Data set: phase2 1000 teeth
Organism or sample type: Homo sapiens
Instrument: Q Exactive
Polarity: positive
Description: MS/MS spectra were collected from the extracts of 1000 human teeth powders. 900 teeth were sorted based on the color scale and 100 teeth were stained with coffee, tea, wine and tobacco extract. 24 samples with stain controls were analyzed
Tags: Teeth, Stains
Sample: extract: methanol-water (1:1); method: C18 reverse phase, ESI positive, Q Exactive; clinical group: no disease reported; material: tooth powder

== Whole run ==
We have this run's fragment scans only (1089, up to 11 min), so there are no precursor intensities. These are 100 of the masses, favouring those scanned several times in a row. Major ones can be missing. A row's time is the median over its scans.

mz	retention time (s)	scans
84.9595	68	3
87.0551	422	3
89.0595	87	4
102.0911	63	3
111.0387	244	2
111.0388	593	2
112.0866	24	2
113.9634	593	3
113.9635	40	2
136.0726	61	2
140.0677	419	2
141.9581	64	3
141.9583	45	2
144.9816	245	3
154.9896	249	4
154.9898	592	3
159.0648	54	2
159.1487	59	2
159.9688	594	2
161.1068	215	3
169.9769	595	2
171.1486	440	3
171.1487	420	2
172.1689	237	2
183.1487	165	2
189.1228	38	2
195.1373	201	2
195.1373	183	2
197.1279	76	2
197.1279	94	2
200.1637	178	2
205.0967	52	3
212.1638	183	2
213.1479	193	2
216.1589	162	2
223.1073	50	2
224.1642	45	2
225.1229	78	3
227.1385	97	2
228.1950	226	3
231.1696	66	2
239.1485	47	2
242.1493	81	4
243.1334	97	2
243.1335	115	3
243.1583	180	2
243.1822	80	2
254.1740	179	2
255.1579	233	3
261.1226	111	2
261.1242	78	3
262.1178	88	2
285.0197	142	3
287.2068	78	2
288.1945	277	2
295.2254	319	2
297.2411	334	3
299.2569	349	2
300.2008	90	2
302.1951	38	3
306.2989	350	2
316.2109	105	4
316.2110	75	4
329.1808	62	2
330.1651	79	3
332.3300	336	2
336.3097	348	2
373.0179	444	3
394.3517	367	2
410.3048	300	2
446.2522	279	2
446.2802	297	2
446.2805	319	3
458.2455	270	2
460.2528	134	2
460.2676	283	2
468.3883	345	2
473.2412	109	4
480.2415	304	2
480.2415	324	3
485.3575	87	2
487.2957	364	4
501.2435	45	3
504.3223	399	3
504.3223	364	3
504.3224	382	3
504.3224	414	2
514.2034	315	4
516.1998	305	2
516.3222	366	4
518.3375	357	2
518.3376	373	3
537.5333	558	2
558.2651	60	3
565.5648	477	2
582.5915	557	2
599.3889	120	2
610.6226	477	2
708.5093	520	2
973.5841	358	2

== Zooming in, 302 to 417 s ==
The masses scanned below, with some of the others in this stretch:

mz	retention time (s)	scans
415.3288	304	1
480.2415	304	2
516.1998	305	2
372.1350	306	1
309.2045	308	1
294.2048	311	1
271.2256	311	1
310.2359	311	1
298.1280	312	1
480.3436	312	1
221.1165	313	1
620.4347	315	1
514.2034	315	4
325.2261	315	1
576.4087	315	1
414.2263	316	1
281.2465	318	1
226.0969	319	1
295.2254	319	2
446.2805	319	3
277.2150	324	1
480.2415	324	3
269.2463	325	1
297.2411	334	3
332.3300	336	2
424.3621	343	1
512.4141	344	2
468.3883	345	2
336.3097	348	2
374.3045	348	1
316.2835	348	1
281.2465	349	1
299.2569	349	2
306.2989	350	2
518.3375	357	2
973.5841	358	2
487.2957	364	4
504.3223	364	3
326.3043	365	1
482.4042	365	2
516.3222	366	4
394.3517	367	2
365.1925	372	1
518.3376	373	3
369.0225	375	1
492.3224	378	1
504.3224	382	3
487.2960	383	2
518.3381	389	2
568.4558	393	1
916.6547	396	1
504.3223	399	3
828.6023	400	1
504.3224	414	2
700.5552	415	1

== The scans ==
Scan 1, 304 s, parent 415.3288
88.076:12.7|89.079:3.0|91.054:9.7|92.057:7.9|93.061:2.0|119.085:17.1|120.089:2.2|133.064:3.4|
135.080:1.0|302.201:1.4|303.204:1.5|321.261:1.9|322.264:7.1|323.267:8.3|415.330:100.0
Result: Fragments with one fitting formula: 119.085 C9H11+, 91.054 C7H7+, 88.076 C4H10NO+. Formula candidates: C26H43N2O2+ 0.16. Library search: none.

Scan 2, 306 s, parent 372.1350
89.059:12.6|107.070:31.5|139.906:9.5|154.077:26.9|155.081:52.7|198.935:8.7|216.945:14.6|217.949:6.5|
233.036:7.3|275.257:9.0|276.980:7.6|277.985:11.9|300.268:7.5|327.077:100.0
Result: Neutral losses: C2H7N to 327.077. Fragments with one fitting formula: 107.070 C4H11O3+, 89.059 C4H9O2+. Formula: undetermined. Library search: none.

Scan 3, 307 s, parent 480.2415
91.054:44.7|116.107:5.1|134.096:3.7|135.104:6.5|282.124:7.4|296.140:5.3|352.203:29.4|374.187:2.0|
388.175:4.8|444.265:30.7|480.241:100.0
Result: Neutral losses: HCl to 444.265. Fragments with one fitting formula: 134.096 C9H12N+, 91.054 C7H7+. Formula: undetermined. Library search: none.

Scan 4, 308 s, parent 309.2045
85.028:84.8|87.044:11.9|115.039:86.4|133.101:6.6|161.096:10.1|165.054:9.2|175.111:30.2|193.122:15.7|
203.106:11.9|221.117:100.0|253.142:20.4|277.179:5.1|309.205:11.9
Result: Ion formula C18H29O4+; adduct and structure open. Confidence 0.97.
Annotated peaks: 309.205 precursor; 277.179 C17H25O3+ (loss of CH4O); 253.142 C14H21O4+ (loss of C4H8); 221.117 C13H17O3+ (loss of C5H12O); 193.122 C12H17O2+; 175.111 C12H15O+; 165.054 C9H9O3+; 161.096 C11H13O+; 133.101 C10H13+; 115.039 C5H7O3+; 87.044 C4H7O2+; 85.028 C4H5O2+

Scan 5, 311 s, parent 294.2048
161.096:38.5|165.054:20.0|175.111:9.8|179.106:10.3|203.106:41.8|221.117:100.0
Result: Ion formula C17H28NO3+; adduct and structure open. Confidence 1.00. Class: Benzene and substituted derivatives.
Annotated peaks: 221.117 C13H17O3+ (loss of C4H11N); 179.106 C11H15O2+; 175.111 C12H15O+; 165.054 C9H9O3+; 161.096 C11H13O+

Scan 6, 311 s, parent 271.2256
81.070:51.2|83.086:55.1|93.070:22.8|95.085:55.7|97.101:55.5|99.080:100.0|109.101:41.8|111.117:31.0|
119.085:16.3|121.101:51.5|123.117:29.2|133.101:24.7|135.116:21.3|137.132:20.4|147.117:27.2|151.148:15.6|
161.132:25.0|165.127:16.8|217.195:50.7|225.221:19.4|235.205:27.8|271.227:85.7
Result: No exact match. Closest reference: 12-Hydroxy lauric acid, O=C(O)CCCCCCCCCCCO ([M+H]+ 217.1798), shifted by +54.0470 (+C4H6). Likely C16H30O3, observed as [M+H]+. The link is tentative.
Annotated peaks: 271.227 precursor; 235.205 C16H27O+ (loss of 2 H2O); 217.195 C16H25+ (loss of 3 H2O); 151.148 C11H19+; 147.117 C11H15+; 137.132 C10H17+; 135.116 C10H15+; 133.101 C10H13+; 123.117 C9H15+; 121.101 C9H13+; 111.117 C8H15+; 109.101 C8H13+; 99.080 C6H11O+; 97.101 C7H13+; 95.085 C7H11+; 93.070 C7H9+; 83.086 C6H11+; 81.070 C6H9+

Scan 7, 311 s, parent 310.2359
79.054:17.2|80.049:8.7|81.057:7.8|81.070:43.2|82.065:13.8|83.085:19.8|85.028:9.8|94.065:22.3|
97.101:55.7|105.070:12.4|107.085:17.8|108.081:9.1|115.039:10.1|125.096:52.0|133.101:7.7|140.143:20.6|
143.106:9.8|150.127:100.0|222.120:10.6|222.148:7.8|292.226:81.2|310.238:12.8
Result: Ion formula C18H32NO3+; adduct and structure open. Confidence 1.00.
Annotated peaks: 310.238 precursor; 292.226 C18H30NO2+ (loss of H2O); 222.148 C13H20NO2+ (loss of C5H12O); 150.127 C10H16N+; 143.106 C8H15O2+; 140.143 C9H18N+; 133.101 C10H13+; 125.096 C8H13O+; 115.039 C5H7O3+; 108.081 C7H10N+; 107.085 C8H11+; 105.070 C8H9+; 97.101 C7H13+; 94.065 C6H8N+; 85.028 C4H5O2+; 83.085 C6H11+; 82.065 C5H8N+; 81.070 C6H9+; 80.049 C5H6N+; 79.054 C6H7+

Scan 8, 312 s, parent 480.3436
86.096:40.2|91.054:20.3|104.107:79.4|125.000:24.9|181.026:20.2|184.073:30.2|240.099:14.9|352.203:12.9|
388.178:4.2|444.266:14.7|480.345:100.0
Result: Ion C24H51NO6P+, likely [M+H]+ of C24H50NO6P; structure open. Confidence 0.93. Class: Glycerophospholipids.
Annotated peaks: 480.345 precursor; 240.099 C8H19NO5P+; 184.073 C5H15NO4P+; 181.026 C5H10O5P+; 125.000 C2H6O4P+; 104.107 C5H14NO+; 91.054 C7H7+; 86.096 C5H12N+

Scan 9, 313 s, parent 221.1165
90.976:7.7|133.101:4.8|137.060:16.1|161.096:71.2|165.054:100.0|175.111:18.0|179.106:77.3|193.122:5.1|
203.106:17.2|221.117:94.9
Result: Ion formula C13H17O3+; adduct and structure open. Confidence 1.00.
Annotated peaks: 221.117 precursor; 203.106 C13H15O2+ (loss of H2O); 193.122 C12H17O2+ (loss of CO); 179.106 C11H15O2+ (loss of C2H2O); 175.111 C12H15O+ (loss of CH2O2); 165.054 C9H9O3+ (loss of C4H8); 161.096 C11H13O+ (loss of C2H4O2); 137.060 C8H9O2+ (loss of C5H8O); 133.101 C10H13+ (loss of C3H4O3)

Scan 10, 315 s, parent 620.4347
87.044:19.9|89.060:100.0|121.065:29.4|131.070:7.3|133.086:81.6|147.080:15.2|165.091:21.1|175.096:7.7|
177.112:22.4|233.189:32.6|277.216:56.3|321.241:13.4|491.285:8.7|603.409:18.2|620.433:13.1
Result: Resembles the [M+NH4]+ spectrum of Nonoxynol-9 (CCCCCCCCCc1ccc(OCCOCCOCCOCCOCCOCCOCCOCCOCCO)cc1, m/z 634.4525); the precursor differs by -CH2. Formula C32H58O10, [M+NH4]+. Probably one CH2 fewer (demethylated form or lower homolog); the site is not known. The scaffold is a hypothesis.
Annotated peaks: 620.433 precursor; 603.409 C32H59O10+ (loss of NH3); 491.285 C24H43O10+; 321.241 C20H33O3+; 277.216 C18H29O2+; 233.189 C16H25O+; 177.112 C8H17O4+; 175.096 C8H15O4+; 165.091 C10H13O2+; 147.080 C10H11O+; 133.086 C6H13O3+; 131.070 C6H11O3+; 121.065 C8H9O+; 89.060 C4H9O2+; 87.044 C4H7O2+

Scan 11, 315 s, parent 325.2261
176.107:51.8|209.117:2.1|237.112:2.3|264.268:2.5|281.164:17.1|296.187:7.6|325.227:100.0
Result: Ion formula C21H29N2O+; adduct and structure open. Confidence 1.00. Class: Benzene and substituted derivatives.
Annotated peaks: 325.227 precursor; 296.187 C19H24N2O+•; 281.164 C18H21N2O+ (loss of C3H8); 176.107 C11H14NO+

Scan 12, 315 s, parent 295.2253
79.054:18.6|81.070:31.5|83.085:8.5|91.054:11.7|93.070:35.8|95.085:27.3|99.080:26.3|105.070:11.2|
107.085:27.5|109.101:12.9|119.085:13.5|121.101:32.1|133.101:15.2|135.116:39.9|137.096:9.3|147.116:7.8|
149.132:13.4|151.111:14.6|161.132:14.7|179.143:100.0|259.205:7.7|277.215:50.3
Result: [M+H]+ of FA 18:3;O, C18H30O3; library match, given at the level the spectrum supports.
Annotated peaks: 277.215 C18H29O2+ (loss of H2O); 259.205 C18H27O+ (loss of 2 H2O); 179.143 C12H19O+; 161.132 C12H17+; 151.111 C10H15O+; 149.132 C11H17+; 147.116 C11H15+; 137.096 C9H13O+; 135.116 C10H15+; 133.101 C10H13+; 121.101 C9H13+; 119.085 C9H11+; 109.101 C8H13+; 107.085 C8H11+; 105.070 C8H9+; 99.080 C6H11O+; 95.085 C7H11+; 93.070 C7H9+; 91.054 C7H7+; 83.085 C6H11+; 81.070 C6H9+; 79.054 C6H7+

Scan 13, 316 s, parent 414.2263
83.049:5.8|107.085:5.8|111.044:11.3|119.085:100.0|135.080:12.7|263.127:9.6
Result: Ion formula C24H32NO5+; adduct and structure open. Confidence 0.96.
Annotated peaks: 263.127 C15H19O4+; 135.080 C9H11O+; 119.085 C9H11+; 111.044 C6H7O2+; 107.085 C8H11+; 83.049 C5H7O+

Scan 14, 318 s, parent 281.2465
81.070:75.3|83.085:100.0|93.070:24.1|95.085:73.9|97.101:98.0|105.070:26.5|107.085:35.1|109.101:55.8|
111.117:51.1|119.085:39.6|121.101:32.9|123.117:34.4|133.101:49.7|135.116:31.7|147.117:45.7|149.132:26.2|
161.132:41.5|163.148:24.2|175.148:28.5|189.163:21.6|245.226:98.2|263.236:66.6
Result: Ion formula C18H33O2+; adduct and structure open. Confidence 1.00. Class: Fatty Acyls.
Annotated peaks: 263.236 C18H31O+ (loss of H2O); 245.226 C18H29+ (loss of 2 H2O); 163.148 C12H19+; 149.132 C11H17+; 147.117 C11H15+; 135.116 C10H15+; 133.101 C10H13+; 123.117 C9H15+; 121.101 C9H13+; 119.085 C9H11+; 111.117 C8H15+; 109.101 C8H13+; 107.085 C8H11+; 105.070 C8H9+; 97.101 C7H13+; 95.085 C7H11+; 93.070 C7H9+; 83.085 C6H11+; 81.070 C6H9+

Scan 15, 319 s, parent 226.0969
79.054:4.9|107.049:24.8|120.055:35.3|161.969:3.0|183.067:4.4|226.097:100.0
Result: [M+H]+ of Drometrizole (C13H11N3O); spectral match. Cc1ccc(O)c(-n2nc3ccccc3n2)c1.
Annotated peaks: 226.097 precursor; 183.067 C12H9NO+•; 120.055 C6H6N3+ from *n1nc2ccccc2n1; 107.049 C7H7O+ from *c1cc(C)ccc1O; 79.054 C6H7+

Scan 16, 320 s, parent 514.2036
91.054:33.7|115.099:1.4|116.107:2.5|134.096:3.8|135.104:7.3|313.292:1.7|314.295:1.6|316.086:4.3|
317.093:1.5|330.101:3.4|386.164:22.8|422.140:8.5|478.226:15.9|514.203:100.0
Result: Ion formula C25H33NNaO9+; adduct and structure open. This ion alone may not settle the call. Confidence 0.97.
Annotated peaks: 514.203 precursor; 422.140 C18H25NNaO9+ (loss of C7H8); 135.104 C9H13N+•; 134.096 C9H12N+; 116.107 C6H14NO+; 91.054 C7H7+

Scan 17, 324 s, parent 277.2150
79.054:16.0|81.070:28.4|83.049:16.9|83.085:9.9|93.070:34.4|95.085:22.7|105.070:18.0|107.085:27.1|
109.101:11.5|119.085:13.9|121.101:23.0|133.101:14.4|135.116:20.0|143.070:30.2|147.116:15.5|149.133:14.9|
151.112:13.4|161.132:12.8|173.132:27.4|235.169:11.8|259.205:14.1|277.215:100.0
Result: Appears at about the same time as scan 12, and together they fit one molecule, C18H30O3, as [M+H]+ there and [M+H-H2O]+ here. That would make the ion C18H29O2+.
Annotated peaks: 277.215 precursor; 259.205 C18H27O+ (loss of H2O); 235.169 C15H23O2+ (loss of C3H6); 173.132 C13H17+; 161.132 C12H17+; 151.112 C10H15O+; 149.133 C11H17+; 147.116 C11H15+; 135.116 C10H15+; 133.101 C10H13+; 121.101 C9H13+; 119.085 C9H11+; 109.101 C8H13+; 107.085 C8H11+; 105.070 C8H9+; 95.085 C7H11+; 93.070 C7H9+; 83.085 C6H11+; 83.049 C5H7O+; 81.070 C6H9+; 79.054 C6H7+

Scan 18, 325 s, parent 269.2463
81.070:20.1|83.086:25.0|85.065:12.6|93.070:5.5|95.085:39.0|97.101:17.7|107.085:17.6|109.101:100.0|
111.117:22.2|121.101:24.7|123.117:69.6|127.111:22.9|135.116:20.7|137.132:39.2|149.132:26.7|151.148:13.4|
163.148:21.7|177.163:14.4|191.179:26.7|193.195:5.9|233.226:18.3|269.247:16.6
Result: Ion formula C17H33O2+; adduct and structure open. Confidence 1.00.
Annotated peaks: 269.247 precursor; 233.226 C17H29+ (loss of 2 H2O); 193.195 C14H25+ (loss of C3H8O2); 191.179 C14H23+; 151.148 C11H19+; 137.132 C10H17+; 135.116 C10H15+; 127.111 C8H15O+; 123.117 C9H15+; 121.101 C9H13+; 111.117 C8H15+; 109.101 C8H13+; 107.085 C8H11+; 97.101 C7H13+; 95.085 C7H11+; 93.070 C7H9+; 85.065 C5H9O+; 83.086 C6H11+; 81.070 C6H9+

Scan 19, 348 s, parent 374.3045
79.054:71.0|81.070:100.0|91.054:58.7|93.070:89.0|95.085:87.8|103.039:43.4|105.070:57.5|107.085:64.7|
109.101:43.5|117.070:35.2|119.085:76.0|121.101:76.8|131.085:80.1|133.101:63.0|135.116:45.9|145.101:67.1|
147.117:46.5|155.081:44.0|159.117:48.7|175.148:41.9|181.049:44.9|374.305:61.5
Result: Ion formula C24H40NO2+; adduct and structure open. Confidence 0.99.
Annotated peaks: 374.305 precursor; 175.148 C13H19+; 159.117 C12H15+; 147.117 C11H15+; 145.101 C11H13+; 135.116 C10H15+; 133.101 C10H13+; 131.085 C10H11+; 121.101 C9H13+; 119.085 C9H11+; 117.070 C9H9+; 109.101 C8H13+; 107.085 C8H11+; 105.070 C8H9+; 95.085 C7H11+; 93.070 C7H9+; 91.054 C7H7+; 81.070 C6H9+; 79.054 C6H7+

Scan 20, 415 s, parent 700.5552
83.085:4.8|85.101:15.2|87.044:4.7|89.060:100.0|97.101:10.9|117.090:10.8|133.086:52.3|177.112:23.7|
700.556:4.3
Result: Ion C36H78NO11+, likely [M+NH4]+ of C36H74O11; structure open. Confidence 0.96. Class: Organooxygen compounds.
Annotated peaks: 700.556 precursor; 177.112 C8H17O4+; 133.086 C6H13O3+; 117.090 C6H13O2+; 97.101 C7H13+; 89.060 C4H9O2+; 87.044 C4H7O2+; 85.101 C6H13+; 83.085 C6H11+
Possible structures for C36H74O11 [M+NH4]+ (probability): 50% CCCCCCCCCCCCCCCCOCCOCCOCCOCCOCCOCCOCCOCCOCCOCCO; 50% not listed

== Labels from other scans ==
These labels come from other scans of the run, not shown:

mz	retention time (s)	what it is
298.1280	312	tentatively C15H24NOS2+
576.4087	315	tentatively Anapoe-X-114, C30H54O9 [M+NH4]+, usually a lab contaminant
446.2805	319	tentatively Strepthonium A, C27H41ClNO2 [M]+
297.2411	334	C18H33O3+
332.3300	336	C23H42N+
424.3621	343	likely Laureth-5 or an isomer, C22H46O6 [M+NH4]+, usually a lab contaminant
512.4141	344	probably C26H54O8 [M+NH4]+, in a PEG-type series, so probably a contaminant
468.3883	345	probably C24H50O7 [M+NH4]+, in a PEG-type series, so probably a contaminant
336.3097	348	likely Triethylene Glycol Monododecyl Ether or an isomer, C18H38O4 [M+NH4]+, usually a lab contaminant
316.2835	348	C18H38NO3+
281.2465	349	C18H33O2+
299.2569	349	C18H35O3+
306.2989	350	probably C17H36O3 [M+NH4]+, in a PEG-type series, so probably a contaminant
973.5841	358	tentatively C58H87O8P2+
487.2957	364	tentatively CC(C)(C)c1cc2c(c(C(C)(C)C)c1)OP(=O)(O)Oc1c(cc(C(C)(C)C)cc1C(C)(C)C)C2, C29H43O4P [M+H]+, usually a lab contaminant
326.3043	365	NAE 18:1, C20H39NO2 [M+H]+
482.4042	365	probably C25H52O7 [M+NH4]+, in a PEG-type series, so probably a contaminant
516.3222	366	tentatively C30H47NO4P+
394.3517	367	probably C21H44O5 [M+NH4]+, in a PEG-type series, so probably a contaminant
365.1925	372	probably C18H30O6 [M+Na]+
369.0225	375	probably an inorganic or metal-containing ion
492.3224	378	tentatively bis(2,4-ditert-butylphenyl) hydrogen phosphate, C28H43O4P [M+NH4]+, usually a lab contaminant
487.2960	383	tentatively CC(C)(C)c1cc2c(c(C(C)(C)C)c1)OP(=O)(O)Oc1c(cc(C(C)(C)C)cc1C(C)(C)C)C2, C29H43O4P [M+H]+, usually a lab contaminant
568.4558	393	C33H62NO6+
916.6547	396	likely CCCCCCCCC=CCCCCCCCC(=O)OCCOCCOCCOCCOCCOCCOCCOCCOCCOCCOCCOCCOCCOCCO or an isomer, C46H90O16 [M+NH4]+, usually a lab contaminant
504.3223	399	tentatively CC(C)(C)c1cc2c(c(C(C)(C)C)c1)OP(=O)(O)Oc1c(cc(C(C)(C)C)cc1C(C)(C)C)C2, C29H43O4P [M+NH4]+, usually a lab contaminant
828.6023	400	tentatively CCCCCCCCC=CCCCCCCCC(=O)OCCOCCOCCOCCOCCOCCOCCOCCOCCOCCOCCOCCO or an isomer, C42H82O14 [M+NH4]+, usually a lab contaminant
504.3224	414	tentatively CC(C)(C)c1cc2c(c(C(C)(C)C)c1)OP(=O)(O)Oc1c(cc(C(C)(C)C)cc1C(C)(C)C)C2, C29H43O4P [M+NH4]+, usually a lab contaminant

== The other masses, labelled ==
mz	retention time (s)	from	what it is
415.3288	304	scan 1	unassigned
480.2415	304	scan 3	unassigned
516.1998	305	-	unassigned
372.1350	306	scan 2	unassigned
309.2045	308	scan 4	C18H29O4+
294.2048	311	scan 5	C17H28NO3+
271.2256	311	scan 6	probably C16H30O3 [M+H]+
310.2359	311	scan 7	C18H32NO3+
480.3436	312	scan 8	probably C24H50NO6P [M+H]+
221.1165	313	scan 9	C13H17O3+
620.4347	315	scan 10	probably C32H58O10 [M+NH4]+
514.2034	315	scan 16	probably C25H33NNaO9+
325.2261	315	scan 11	C21H29N2O+
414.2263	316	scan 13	C24H32NO5+
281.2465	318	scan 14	C18H33O2+
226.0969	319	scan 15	putatively Drometrizole, C13H11N3O [M+H]+, usually a lab contaminant
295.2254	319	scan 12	putatively FA 18:3;O, C18H30O3 [M+H]+
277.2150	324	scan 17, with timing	probably [M+H-H2O]+ of the molecule that gives 295.2254 (putatively FA 18:3;O)
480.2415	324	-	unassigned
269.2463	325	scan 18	C17H33O2+
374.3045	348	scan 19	C24H40NO2+
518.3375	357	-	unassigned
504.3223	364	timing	probably [M+NH4]+ of the molecule that gives 487.2957 (C29H43O4P), usually a lab contaminant
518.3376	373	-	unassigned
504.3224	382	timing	probably [M+NH4]+ of the molecule that gives 487.2960 (C29H43O4P), usually a lab contaminant
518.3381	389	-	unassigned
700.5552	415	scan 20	probably C36H74O11 [M+NH4]+

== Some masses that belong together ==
- At 319 s, 2 masses probably come from one molecule, putatively FA 18:3;O (C18H30O3): 295.2254 [M+H]+ and 277.2150 [M+H-H2O]+.
- At 364 s, 2 masses probably come from one molecule, tentatively CC(C)(C)c1cc2c(c(C(C)(C)C)c1)OP(=O)(O)Oc1c(cc(C(C)(C)C)cc1C(C)(C)C)C2 (C29H43O4P), usually a lab contaminant: 487.2957 [M+H]+ and 504.3223 [M+NH4]+.
- At 383 s, 2 masses probably come from one molecule, tentatively CC(C)(C)c1cc2c(c(C(C)(C)C)c1)OP(=O)(O)Oc1c(cc(C(C)(C)C)cc1C(C)(C)C)C2 (C29H43O4P), usually a lab contaminant: 487.2960 [M+H]+ and 504.3224 [M+NH4]+.